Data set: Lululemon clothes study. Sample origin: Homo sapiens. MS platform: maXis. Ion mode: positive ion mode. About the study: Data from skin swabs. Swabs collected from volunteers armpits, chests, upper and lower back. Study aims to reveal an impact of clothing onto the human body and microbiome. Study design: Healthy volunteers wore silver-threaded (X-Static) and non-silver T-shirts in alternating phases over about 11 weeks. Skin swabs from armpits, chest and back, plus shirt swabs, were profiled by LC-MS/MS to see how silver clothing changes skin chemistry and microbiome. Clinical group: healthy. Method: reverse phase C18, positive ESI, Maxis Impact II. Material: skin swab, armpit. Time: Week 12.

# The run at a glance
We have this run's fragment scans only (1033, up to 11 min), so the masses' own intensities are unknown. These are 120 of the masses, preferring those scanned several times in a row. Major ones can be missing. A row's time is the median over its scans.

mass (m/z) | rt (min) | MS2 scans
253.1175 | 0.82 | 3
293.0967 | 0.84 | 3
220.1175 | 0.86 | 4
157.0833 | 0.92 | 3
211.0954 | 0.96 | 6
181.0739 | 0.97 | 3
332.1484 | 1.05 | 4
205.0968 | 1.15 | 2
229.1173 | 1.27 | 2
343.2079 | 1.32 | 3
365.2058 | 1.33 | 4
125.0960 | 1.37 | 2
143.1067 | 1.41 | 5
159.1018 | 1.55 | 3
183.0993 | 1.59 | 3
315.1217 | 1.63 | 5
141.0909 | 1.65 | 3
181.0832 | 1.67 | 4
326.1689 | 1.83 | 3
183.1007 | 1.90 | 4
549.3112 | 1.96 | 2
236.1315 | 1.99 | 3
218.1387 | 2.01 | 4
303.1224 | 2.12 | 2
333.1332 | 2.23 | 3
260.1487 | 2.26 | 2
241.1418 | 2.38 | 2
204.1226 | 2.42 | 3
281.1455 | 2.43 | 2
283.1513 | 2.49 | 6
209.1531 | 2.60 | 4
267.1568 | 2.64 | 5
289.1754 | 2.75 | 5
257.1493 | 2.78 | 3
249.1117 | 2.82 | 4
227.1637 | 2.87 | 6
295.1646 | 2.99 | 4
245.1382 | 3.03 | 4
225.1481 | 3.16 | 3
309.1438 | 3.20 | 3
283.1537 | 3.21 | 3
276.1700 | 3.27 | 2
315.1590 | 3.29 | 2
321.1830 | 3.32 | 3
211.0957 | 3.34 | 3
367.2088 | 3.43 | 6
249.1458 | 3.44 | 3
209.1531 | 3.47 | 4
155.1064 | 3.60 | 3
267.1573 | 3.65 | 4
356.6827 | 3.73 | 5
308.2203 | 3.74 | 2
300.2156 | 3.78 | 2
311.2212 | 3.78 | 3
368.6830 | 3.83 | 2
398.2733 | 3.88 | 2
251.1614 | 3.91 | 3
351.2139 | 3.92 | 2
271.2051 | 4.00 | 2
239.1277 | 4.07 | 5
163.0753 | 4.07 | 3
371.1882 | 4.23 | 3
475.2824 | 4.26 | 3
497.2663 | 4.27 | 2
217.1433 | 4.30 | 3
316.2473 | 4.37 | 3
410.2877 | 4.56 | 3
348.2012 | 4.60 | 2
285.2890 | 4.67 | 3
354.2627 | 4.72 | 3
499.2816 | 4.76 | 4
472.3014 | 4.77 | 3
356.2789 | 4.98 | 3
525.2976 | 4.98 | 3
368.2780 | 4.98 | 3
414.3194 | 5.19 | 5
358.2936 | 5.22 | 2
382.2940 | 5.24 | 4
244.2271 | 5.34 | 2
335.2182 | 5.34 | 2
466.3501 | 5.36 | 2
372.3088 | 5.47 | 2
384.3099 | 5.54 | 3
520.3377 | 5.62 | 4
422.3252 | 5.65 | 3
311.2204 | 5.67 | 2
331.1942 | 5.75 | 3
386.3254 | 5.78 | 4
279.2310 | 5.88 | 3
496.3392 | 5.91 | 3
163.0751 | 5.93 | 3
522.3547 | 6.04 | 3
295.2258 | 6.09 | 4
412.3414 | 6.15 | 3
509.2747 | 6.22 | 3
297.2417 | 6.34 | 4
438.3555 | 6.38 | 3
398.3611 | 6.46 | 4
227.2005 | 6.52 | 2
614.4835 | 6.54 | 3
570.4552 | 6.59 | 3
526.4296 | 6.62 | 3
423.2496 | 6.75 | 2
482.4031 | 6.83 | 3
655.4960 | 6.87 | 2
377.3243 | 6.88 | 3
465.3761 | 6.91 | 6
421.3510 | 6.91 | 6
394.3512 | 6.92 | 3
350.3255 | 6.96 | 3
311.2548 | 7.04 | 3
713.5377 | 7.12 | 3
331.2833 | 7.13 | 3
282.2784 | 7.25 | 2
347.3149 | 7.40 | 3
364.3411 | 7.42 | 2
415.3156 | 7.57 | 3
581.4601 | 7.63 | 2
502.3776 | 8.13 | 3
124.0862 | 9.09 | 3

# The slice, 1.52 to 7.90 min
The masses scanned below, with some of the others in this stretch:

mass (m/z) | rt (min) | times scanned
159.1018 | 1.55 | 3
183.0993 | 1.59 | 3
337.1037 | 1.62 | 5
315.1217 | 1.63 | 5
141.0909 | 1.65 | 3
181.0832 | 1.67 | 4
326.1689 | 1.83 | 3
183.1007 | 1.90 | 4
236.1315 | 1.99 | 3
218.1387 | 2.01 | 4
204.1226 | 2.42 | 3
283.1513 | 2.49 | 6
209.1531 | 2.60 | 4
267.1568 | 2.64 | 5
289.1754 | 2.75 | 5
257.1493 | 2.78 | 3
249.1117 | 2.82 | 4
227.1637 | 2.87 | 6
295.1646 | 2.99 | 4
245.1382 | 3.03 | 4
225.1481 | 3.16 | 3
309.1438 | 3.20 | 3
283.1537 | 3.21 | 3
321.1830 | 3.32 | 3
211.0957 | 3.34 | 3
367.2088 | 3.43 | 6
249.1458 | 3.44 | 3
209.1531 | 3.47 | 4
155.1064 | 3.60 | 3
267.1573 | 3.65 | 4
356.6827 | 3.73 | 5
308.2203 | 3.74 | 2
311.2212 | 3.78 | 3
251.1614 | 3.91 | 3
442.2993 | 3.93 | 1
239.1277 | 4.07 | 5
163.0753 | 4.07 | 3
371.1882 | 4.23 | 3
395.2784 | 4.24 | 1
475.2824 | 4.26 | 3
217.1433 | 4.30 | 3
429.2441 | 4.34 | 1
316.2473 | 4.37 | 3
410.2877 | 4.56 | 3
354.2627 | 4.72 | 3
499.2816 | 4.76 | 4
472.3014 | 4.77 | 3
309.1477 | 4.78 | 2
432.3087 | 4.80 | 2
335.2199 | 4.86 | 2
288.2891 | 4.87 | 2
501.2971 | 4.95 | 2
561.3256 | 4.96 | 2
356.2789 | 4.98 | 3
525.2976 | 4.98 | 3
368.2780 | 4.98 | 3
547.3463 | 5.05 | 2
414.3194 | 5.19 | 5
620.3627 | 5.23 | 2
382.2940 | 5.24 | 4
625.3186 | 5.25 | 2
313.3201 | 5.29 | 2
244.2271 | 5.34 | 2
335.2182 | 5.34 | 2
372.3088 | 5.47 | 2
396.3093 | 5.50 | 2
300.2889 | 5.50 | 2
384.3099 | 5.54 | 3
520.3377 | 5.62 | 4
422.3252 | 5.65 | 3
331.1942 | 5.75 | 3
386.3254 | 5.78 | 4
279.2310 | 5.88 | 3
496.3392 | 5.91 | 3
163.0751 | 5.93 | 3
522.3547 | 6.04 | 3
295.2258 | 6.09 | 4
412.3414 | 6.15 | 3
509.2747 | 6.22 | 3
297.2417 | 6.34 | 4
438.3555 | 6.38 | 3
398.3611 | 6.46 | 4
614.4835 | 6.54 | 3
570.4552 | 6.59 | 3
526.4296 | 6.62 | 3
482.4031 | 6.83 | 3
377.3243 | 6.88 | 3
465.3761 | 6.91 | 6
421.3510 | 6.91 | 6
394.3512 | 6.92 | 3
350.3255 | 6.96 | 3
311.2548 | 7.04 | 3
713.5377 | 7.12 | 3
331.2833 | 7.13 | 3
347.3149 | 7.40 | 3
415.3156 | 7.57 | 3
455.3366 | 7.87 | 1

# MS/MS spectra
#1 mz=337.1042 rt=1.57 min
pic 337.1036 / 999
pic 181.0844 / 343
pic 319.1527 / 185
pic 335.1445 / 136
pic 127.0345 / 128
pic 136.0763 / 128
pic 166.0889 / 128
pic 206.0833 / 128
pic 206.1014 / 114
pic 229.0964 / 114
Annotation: Best ion formula, uncertain: C18H18NaO5+. Another ion of the same compound would help confirm this.

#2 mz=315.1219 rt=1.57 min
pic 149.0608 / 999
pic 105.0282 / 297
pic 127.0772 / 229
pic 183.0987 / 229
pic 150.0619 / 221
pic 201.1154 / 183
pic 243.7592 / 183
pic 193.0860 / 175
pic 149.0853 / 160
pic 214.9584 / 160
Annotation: Best ion formula, uncertain: C18H19O5+. A better scan would help confirm this. Much of the strong signal is not assigned to this ion.

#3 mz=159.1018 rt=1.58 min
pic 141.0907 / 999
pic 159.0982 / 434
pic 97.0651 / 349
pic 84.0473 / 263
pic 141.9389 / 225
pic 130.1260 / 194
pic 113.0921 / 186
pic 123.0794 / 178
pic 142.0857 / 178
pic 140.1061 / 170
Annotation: Ion C8H15O3+, likely [M+H]+ of C8H14O3; structure open. Estimated probability 0.84.
Peak assignments:
m/z 97.0651 C6H9O+
m/z 123.0794 C8H11O+
m/z 141.0907 C8H13O2+
Ranked candidates for C8H14O3 [M+H]+:
5-butyl-3-hydroxyoxolan-2-one, CCCCC1CC(O)C(=O)O1, p=0.06
7-keto-n-caprylic acid, CC(=O)CCCCCC(=O)O, p=0.05
4-(1-hydroxyethyl)-3,4-dimethyloxolan-2-one, CC(O)C1(C)COC(=O)C1C, p=0.03
something else, p=0.86

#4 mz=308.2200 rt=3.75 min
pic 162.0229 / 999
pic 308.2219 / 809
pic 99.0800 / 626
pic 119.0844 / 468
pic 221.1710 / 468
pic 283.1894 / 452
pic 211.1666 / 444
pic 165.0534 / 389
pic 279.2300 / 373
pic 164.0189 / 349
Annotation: Best ion formula, uncertain: C18H30NO3+. A better scan would help confirm this. Much of the strong signal is not assigned to this ion.

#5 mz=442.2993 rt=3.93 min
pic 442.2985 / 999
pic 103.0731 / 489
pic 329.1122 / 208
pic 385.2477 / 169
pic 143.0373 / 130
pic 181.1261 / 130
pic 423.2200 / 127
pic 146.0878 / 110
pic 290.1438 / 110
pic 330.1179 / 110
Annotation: No annotation.

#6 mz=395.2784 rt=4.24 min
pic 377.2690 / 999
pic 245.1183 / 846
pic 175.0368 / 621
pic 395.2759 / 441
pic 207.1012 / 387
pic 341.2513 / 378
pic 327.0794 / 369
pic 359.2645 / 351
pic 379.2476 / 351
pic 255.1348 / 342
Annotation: Best ion formula, uncertain: C23H39O5+. Much of the strong signal is not assigned to this ion.

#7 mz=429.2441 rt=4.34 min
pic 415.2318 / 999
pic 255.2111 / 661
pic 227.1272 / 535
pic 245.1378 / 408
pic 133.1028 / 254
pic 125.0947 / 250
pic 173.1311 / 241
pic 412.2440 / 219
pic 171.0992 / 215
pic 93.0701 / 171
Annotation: No annotation.

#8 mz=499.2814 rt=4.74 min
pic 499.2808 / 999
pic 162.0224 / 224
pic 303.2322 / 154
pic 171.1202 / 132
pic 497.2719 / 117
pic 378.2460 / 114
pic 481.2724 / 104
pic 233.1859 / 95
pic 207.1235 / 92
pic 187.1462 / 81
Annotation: Best ion formula, uncertain: C25H43N2O6S+. Estimated probability 0.57.
Peak assignments:
m/z 162.0224 C5H8NO3S+
m/z 171.1202 C10H19S+
m/z 207.1235 C9H19O5+
m/z 233.1859 C11H25N2O3+
m/z 378.2460 C22H36NO2S+
m/z 481.2724 C25H41N2O5S+
m/z 499.2808 C25H43N2O6S+ precursor
Ranked candidates for C25H42N2O6S [M+H]+:
Leukotriene D-3, CCCCCCCCC=CC=CC=CC(SCC(N)C(=O)NCC(=O)O)C(O)CCCC(=O)O, p=0.38
something else, p=0.62

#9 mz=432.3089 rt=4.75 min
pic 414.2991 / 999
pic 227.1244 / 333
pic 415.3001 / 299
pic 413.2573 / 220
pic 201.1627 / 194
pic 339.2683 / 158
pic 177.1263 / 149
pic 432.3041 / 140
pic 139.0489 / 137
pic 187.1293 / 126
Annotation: Best ion formula, uncertain: C26H42NO4+. Estimated probability 0.81.
Peak assignments:
m/z 177.1263 C12H17O+
m/z 201.1627 C15H21+
m/z 339.2683 C24H35O+
m/z 414.2991 C26H40NO3+

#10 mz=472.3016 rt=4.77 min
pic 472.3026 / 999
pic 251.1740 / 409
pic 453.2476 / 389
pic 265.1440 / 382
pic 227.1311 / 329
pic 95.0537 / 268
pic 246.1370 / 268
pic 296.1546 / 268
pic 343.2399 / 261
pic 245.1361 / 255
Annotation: Best ion formula, uncertain: C26H43NNaO5+. A better scan would help confirm this. Estimated probability 0.77.
Ranked candidates for C26H43NO5 [M+Na]+:
glycodeoxycholic acid, CC(CCC(=O)NCC(=O)O)C1CCC2C3CCC4CC(O)CCC4(C)C3CC(O)C12C, p=0.17
Glycohyodeoxycholic acid, CC(CCC(=O)NCC(=O)O)C1CCC2C3CC(O)C4CC(O)CCC4(C)C3CCC12C, p=0.07
something else, p=0.76

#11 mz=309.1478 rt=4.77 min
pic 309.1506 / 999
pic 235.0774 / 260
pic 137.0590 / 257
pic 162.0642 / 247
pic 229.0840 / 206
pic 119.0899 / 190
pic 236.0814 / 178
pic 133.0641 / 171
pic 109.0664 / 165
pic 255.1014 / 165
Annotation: Best ion formula, uncertain: C20H21O3+. A better scan would help confirm this. Estimated probability 0.76.
Peak assignments:
m/z 109.0664 C7H9O+
m/z 133.0641 C9H9O+
m/z 137.0590 C8H9O2+
m/z 229.0840 C14H13O3+
m/z 235.0774 C16H11O2+
m/z 255.1014 C16H15O3+
m/z 309.1506 C20H21O3+ precursor

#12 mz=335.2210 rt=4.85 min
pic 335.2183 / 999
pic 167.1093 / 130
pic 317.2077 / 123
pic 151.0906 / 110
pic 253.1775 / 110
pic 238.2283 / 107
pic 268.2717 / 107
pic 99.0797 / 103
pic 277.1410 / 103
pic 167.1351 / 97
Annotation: Best ion formula, uncertain: C20H31O4+. A better scan would help confirm this.

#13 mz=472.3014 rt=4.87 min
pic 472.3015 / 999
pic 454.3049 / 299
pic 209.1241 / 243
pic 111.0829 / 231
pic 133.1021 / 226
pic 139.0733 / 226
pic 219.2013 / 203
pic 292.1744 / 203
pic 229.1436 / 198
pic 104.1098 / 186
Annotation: Best ion formula, uncertain: C26H43NNaO5+. A better scan would help confirm this. Estimated probability 0.75.
Peak assignments:
m/z 133.1021 C10H13+
m/z 139.0733 C6H12NaO2+
m/z 472.3015 C26H43NNaO5+ precursor
Ranked candidates for C26H43NO5 [M+Na]+:
glycodeoxycholic acid, CC(CCC(=O)NCC(=O)O)C1CCC2C3CCC4CC(O)CCC4(C)C3CC(O)C12C, p=0.15
Glycohyodeoxycholic acid, CC(CCC(=O)NCC(=O)O)C1CCC2C3CC(O)C4CC(O)CCC4(C)C3CCC12C, p=0.06
something else, p=0.79

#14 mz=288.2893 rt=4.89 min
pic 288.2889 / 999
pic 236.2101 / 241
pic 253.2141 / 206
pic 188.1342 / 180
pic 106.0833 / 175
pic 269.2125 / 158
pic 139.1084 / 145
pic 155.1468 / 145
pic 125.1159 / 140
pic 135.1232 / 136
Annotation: Best ion formula, uncertain: C17H38NO2+. A better scan would help confirm this. Much of the strong signal is not assigned to this ion.

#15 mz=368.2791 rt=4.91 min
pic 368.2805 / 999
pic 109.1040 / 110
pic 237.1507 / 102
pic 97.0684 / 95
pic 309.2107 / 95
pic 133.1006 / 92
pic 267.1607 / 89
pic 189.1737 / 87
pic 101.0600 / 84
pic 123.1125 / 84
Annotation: Best ion formula, uncertain: C21H38NO4+. A better scan would help confirm this.

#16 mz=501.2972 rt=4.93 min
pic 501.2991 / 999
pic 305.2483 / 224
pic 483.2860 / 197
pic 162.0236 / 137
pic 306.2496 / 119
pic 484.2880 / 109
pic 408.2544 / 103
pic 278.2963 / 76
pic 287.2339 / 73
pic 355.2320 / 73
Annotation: Neutral losses: H2O to 483.2860.

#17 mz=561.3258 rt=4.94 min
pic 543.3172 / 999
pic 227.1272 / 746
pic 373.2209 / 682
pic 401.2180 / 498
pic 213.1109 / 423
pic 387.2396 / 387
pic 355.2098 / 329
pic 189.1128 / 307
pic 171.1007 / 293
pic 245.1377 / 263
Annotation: Best ion formula, uncertain: C28H49O11+.
Peak assignments:
m/z 171.1007 C9H15O3+
m/z 189.1128 C9H17O4+
m/z 213.1109 C11H17O4+
m/z 227.1272 C12H19O4+
m/z 245.1377 C12H21O5+
m/z 355.2098 C19H31O6+
m/z 373.2209 C19H33O7+
m/z 387.2396 C20H35O7+
m/z 401.2180 C20H33O8+
m/z 543.3172 C28H47O10+

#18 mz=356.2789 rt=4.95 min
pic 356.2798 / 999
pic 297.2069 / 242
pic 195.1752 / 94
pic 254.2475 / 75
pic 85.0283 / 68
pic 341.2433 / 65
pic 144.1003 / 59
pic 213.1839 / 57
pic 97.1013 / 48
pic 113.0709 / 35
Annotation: Ion C20H38NO4+, likely [M+H]+ of C20H37NO4; structure open. Estimated probability 0.71.
Peak assignments:
m/z 85.0283 C4H5O2+
m/z 97.1013 C7H13+
m/z 144.1003 C7H14NO2+
m/z 195.1752 C13H23O+
m/z 213.1839 C13H25O2+
m/z 254.2475 C16H32NO+
m/z 297.2069 C17H29O4+
m/z 356.2798 C20H38NO4+ precursor

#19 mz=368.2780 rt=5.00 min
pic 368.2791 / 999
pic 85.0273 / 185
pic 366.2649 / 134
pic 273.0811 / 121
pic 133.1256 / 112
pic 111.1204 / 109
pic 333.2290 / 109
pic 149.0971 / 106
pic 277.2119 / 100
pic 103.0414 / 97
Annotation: Best ion formula, uncertain: C21H38NO4+.

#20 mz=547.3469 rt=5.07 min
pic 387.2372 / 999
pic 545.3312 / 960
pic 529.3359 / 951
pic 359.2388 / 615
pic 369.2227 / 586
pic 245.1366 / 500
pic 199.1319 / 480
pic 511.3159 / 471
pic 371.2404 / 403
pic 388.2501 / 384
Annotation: Best ion formula, uncertain: C28H51O10+. A better scan would help confirm this.

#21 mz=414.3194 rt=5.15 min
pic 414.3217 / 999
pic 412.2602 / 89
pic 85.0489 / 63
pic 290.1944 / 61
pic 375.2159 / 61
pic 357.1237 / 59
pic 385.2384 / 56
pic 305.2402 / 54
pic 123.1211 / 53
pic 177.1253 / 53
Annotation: Best ion formula, uncertain: C23H44NO5+. A better scan would help confirm this.

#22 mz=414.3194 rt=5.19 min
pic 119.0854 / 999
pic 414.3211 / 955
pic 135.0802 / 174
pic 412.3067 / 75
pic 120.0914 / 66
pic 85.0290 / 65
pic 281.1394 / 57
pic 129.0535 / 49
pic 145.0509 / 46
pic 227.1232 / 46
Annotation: Best ion formula, uncertain: C23H44NO5+. Estimated probability 0.88.
Peak assignments:
m/z 85.0290 C4H5O2+
m/z 119.0854 C9H11+
m/z 129.0535 C6H9O3+
m/z 135.0802 C9H11O+
m/z 145.0509 C6H9O4+
m/z 414.3211 C23H44NO5+ precursor

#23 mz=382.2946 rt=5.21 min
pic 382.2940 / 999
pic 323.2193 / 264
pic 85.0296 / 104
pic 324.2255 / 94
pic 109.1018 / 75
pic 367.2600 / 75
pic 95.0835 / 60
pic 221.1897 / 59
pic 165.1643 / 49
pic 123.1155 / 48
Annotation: Best ion formula, uncertain: C22H40NO4+.

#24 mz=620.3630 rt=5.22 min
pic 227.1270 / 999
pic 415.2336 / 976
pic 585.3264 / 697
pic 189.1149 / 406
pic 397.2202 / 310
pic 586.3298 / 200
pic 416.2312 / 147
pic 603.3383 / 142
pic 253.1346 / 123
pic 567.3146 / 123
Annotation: Composition C30H54NO12+; not identified further. A better scan would help confirm this. Estimated probability 0.95.
Peak assignments:
m/z 227.1270 C12H19O4+
m/z 397.2202 C21H33O7+
m/z 415.2336 C21H35O8+
m/z 416.2312 C20H34NO8+
m/z 567.3146 C30H47O10+
m/z 585.3264 C30H49O11+
m/z 603.3383 C30H51O12+

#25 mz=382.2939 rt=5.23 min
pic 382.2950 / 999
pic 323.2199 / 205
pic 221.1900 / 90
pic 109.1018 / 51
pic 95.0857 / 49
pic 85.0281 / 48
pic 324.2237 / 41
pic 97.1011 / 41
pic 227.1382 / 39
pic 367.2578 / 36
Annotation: Best ion formula, uncertain: C22H40NO4+. Estimated probability 0.81.
Peak assignments:
m/z 85.0281 C4H5O2+
m/z 95.0857 C7H11+
m/z 97.1011 C7H13+
m/z 109.1018 C8H13+
m/z 221.1900 C15H25O+
m/z 323.2199 C19H31O4+
m/z 382.2950 C22H40NO4+ precursor

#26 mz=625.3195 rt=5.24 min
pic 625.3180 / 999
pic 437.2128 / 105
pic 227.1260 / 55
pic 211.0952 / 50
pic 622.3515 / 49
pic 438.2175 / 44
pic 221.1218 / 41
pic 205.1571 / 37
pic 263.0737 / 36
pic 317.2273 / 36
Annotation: Best ion formula, uncertain: C30H50NaO12+.

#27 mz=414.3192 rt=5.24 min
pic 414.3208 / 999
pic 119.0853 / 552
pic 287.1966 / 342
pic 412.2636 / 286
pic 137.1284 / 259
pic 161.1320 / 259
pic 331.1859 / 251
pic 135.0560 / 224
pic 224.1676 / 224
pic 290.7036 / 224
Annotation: Best ion formula, uncertain: C23H44NO5+. A better scan would help confirm this. Much of the strong signal is not assigned to this ion.

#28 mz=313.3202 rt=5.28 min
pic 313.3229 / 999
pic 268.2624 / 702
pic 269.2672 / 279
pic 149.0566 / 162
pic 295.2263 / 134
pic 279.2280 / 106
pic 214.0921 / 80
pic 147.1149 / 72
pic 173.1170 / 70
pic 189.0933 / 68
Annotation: Best ion formula, uncertain: C19H41N2O+. A better scan would help confirm this.

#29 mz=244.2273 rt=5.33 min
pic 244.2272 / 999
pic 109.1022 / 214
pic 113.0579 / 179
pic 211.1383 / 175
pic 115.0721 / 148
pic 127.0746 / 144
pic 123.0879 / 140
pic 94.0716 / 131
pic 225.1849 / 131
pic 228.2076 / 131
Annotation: Composition C14H30NO2+; not identified further. A better scan would help confirm this.

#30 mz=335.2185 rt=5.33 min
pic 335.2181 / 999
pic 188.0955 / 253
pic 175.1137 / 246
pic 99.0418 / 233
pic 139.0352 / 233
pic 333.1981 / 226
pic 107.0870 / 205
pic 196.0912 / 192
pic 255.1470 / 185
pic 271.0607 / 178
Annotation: Best ion formula, uncertain: C18H32NaO4+. Another ion of the same compound would help confirm this.

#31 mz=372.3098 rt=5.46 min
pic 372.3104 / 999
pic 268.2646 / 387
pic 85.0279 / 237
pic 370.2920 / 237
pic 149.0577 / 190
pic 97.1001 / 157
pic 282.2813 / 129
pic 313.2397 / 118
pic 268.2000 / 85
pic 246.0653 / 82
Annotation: Best ion formula, uncertain: C21H42NO4+. A better scan would help confirm this.

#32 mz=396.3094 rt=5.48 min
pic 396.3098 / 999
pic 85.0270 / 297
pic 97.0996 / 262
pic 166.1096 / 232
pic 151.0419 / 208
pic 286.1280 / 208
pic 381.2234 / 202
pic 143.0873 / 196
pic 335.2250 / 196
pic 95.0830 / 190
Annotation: Best ion formula, uncertain: C23H42NO4+. A better scan would help confirm this. Much of the strong signal is not assigned to this ion.

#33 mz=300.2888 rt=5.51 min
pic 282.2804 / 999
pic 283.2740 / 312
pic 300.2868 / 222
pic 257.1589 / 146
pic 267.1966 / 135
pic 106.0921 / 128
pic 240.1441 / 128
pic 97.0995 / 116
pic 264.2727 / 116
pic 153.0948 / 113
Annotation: Composition C18H38NO2+; not identified further.

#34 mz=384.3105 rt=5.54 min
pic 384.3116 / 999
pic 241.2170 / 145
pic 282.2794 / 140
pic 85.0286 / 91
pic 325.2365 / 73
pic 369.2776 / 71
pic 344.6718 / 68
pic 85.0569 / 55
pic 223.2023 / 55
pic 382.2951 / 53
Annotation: Best ion formula, uncertain: C22H42NO4+.

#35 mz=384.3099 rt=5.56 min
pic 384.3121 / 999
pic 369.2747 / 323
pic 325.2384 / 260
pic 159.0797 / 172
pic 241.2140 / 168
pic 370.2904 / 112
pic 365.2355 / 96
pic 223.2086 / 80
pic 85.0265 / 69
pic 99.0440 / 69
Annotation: Best ion formula, uncertain: C22H42NO4+. A better scan would help confirm this.

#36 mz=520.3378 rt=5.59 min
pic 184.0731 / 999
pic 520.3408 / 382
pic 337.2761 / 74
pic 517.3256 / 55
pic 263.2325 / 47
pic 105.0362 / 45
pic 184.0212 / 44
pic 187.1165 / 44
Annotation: A weak lead: LPC 18:2, C26H50NO7P, [M+H]+. Estimated probability 0.57.
Peak assignments:
m/z 184.0731 C5H15NO4P+
m/z 337.2761 C21H37O3+
m/z 520.3408 C26H51NO7P+ precursor

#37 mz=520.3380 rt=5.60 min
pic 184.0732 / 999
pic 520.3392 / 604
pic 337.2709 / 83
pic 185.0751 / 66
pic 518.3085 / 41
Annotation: A weak lead: LPC 18:2, C26H50NO7P, [M+H]+. Estimated probability 0.57.
Peak assignments:
m/z 184.0732 C5H15NO4P+
m/z 337.2709 C21H37O3+
m/z 520.3392 C26H51NO7P+ precursor

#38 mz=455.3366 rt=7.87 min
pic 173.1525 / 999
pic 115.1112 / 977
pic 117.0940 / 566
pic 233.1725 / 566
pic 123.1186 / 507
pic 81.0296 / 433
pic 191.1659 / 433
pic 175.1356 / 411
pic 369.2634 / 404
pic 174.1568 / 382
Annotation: Small ions: 123.1186 C9H15+.

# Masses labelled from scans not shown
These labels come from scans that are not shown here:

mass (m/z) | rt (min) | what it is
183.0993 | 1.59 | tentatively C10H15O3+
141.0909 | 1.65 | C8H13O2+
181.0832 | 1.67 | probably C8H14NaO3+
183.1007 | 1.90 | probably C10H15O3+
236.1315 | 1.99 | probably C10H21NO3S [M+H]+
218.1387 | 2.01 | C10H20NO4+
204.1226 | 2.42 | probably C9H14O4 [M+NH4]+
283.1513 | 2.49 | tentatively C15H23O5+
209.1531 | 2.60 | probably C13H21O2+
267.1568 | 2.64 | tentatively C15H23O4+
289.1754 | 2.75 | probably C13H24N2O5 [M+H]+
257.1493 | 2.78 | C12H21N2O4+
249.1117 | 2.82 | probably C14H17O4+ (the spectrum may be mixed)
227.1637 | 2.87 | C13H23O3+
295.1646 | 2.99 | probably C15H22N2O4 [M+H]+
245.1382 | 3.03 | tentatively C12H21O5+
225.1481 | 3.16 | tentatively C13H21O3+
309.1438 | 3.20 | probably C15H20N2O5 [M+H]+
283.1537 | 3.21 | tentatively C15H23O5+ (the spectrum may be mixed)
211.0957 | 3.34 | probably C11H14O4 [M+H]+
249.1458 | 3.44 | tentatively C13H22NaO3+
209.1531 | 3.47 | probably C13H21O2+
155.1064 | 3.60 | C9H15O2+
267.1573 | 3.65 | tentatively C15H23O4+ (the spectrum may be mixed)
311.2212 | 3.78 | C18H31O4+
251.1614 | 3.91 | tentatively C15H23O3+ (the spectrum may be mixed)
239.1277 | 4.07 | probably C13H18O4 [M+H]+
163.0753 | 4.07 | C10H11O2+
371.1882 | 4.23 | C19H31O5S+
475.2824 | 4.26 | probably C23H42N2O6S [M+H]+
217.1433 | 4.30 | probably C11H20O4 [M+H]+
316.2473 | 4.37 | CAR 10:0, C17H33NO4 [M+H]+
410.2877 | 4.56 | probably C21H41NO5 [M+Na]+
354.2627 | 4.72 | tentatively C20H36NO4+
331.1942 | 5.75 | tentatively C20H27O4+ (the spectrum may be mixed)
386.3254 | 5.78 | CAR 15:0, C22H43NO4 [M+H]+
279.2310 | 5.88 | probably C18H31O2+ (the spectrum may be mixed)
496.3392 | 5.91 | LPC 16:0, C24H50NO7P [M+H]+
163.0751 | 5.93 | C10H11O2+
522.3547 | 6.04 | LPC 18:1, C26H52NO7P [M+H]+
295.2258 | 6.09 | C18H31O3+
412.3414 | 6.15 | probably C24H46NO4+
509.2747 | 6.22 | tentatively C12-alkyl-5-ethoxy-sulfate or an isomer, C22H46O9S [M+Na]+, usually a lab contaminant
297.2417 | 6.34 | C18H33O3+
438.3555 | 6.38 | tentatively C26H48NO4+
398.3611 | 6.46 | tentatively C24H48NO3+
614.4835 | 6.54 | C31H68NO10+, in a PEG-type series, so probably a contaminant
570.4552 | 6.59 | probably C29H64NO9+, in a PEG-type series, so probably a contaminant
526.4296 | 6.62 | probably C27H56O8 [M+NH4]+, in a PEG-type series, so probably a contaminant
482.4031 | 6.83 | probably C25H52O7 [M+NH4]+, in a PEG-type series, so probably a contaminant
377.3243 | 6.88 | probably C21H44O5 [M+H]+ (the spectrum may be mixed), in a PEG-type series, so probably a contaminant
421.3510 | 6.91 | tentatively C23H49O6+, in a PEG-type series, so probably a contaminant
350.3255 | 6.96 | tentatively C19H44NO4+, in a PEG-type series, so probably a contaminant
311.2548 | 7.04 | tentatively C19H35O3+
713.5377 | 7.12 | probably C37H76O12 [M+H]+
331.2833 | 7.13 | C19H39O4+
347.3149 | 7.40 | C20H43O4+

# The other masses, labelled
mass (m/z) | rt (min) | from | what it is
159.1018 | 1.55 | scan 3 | probably C8H14O3 [M+H]+
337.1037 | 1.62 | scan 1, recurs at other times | tentatively C18H18NaO5+ (perhaps background, or a peak's tail)
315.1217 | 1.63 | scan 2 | tentatively C18H19O5+ (the spectrum may be mixed)
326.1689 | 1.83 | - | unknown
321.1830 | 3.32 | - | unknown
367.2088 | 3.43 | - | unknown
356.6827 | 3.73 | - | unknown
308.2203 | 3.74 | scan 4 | tentatively C18H30NO3+ (the spectrum may be mixed)
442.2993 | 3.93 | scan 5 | unknown
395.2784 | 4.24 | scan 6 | tentatively C23H39O5+ (the spectrum may be mixed)
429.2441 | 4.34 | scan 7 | unknown
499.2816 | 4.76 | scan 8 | tentatively C25H43N2O6S+
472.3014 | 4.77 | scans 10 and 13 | tentatively C26H43NNaO5+
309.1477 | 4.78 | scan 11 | tentatively C20H21O3+
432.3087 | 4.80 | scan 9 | tentatively C26H42NO4+
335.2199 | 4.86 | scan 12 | tentatively C20H31O4+
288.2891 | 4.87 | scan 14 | tentatively C17H38NO2+ (the spectrum may be mixed)
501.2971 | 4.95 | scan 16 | unknown
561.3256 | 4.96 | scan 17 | tentatively C28H49O11+
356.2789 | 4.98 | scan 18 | probably C20H37NO4 [M+H]+
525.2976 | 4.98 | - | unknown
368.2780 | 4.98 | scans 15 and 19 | tentatively C21H38NO4+
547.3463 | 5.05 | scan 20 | tentatively C28H51O10+
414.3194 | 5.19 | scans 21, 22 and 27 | tentatively C23H44NO5+
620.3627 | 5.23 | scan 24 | probably C30H54NO12+
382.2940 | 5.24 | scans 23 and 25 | tentatively C22H40NO4+
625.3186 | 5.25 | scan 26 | tentatively C30H50NaO12+
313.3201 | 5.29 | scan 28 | tentatively C19H41N2O+
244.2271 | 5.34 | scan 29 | probably C14H30NO2+
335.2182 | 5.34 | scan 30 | tentatively C18H32NaO4+
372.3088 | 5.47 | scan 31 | tentatively C21H42NO4+
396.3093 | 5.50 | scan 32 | tentatively C23H42NO4+ (the spectrum may be mixed)
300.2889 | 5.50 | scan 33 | probably C18H38NO2+
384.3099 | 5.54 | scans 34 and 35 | tentatively C22H42NO4+
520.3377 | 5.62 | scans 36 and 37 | tentatively LPC 18:2, C26H50NO7P [M+H]+
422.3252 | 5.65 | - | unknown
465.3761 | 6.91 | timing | probably [M+H]+ of the molecule that gives 482.4031 (C25H52O7), in a PEG-type series, so probably a contaminant
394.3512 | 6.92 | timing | probably [M+NH4]+ of the molecule that gives 377.3243 (C21H44O5), in a PEG-type series, so probably a contaminant
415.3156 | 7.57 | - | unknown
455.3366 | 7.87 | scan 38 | unknown

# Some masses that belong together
- At 6.83 min, 2 masses probably come from one molecule, C25H52O7, in a PEG-type series, so probably a contaminant: 482.4031 [M+NH4]+ and 465.3761 [M+H]+.
- At 6.88 min, 2 masses probably come from one molecule, C21H44O5, in a PEG-type series, so probably a contaminant: 377.3243 [M+H]+ and 394.3512 [M+NH4]+.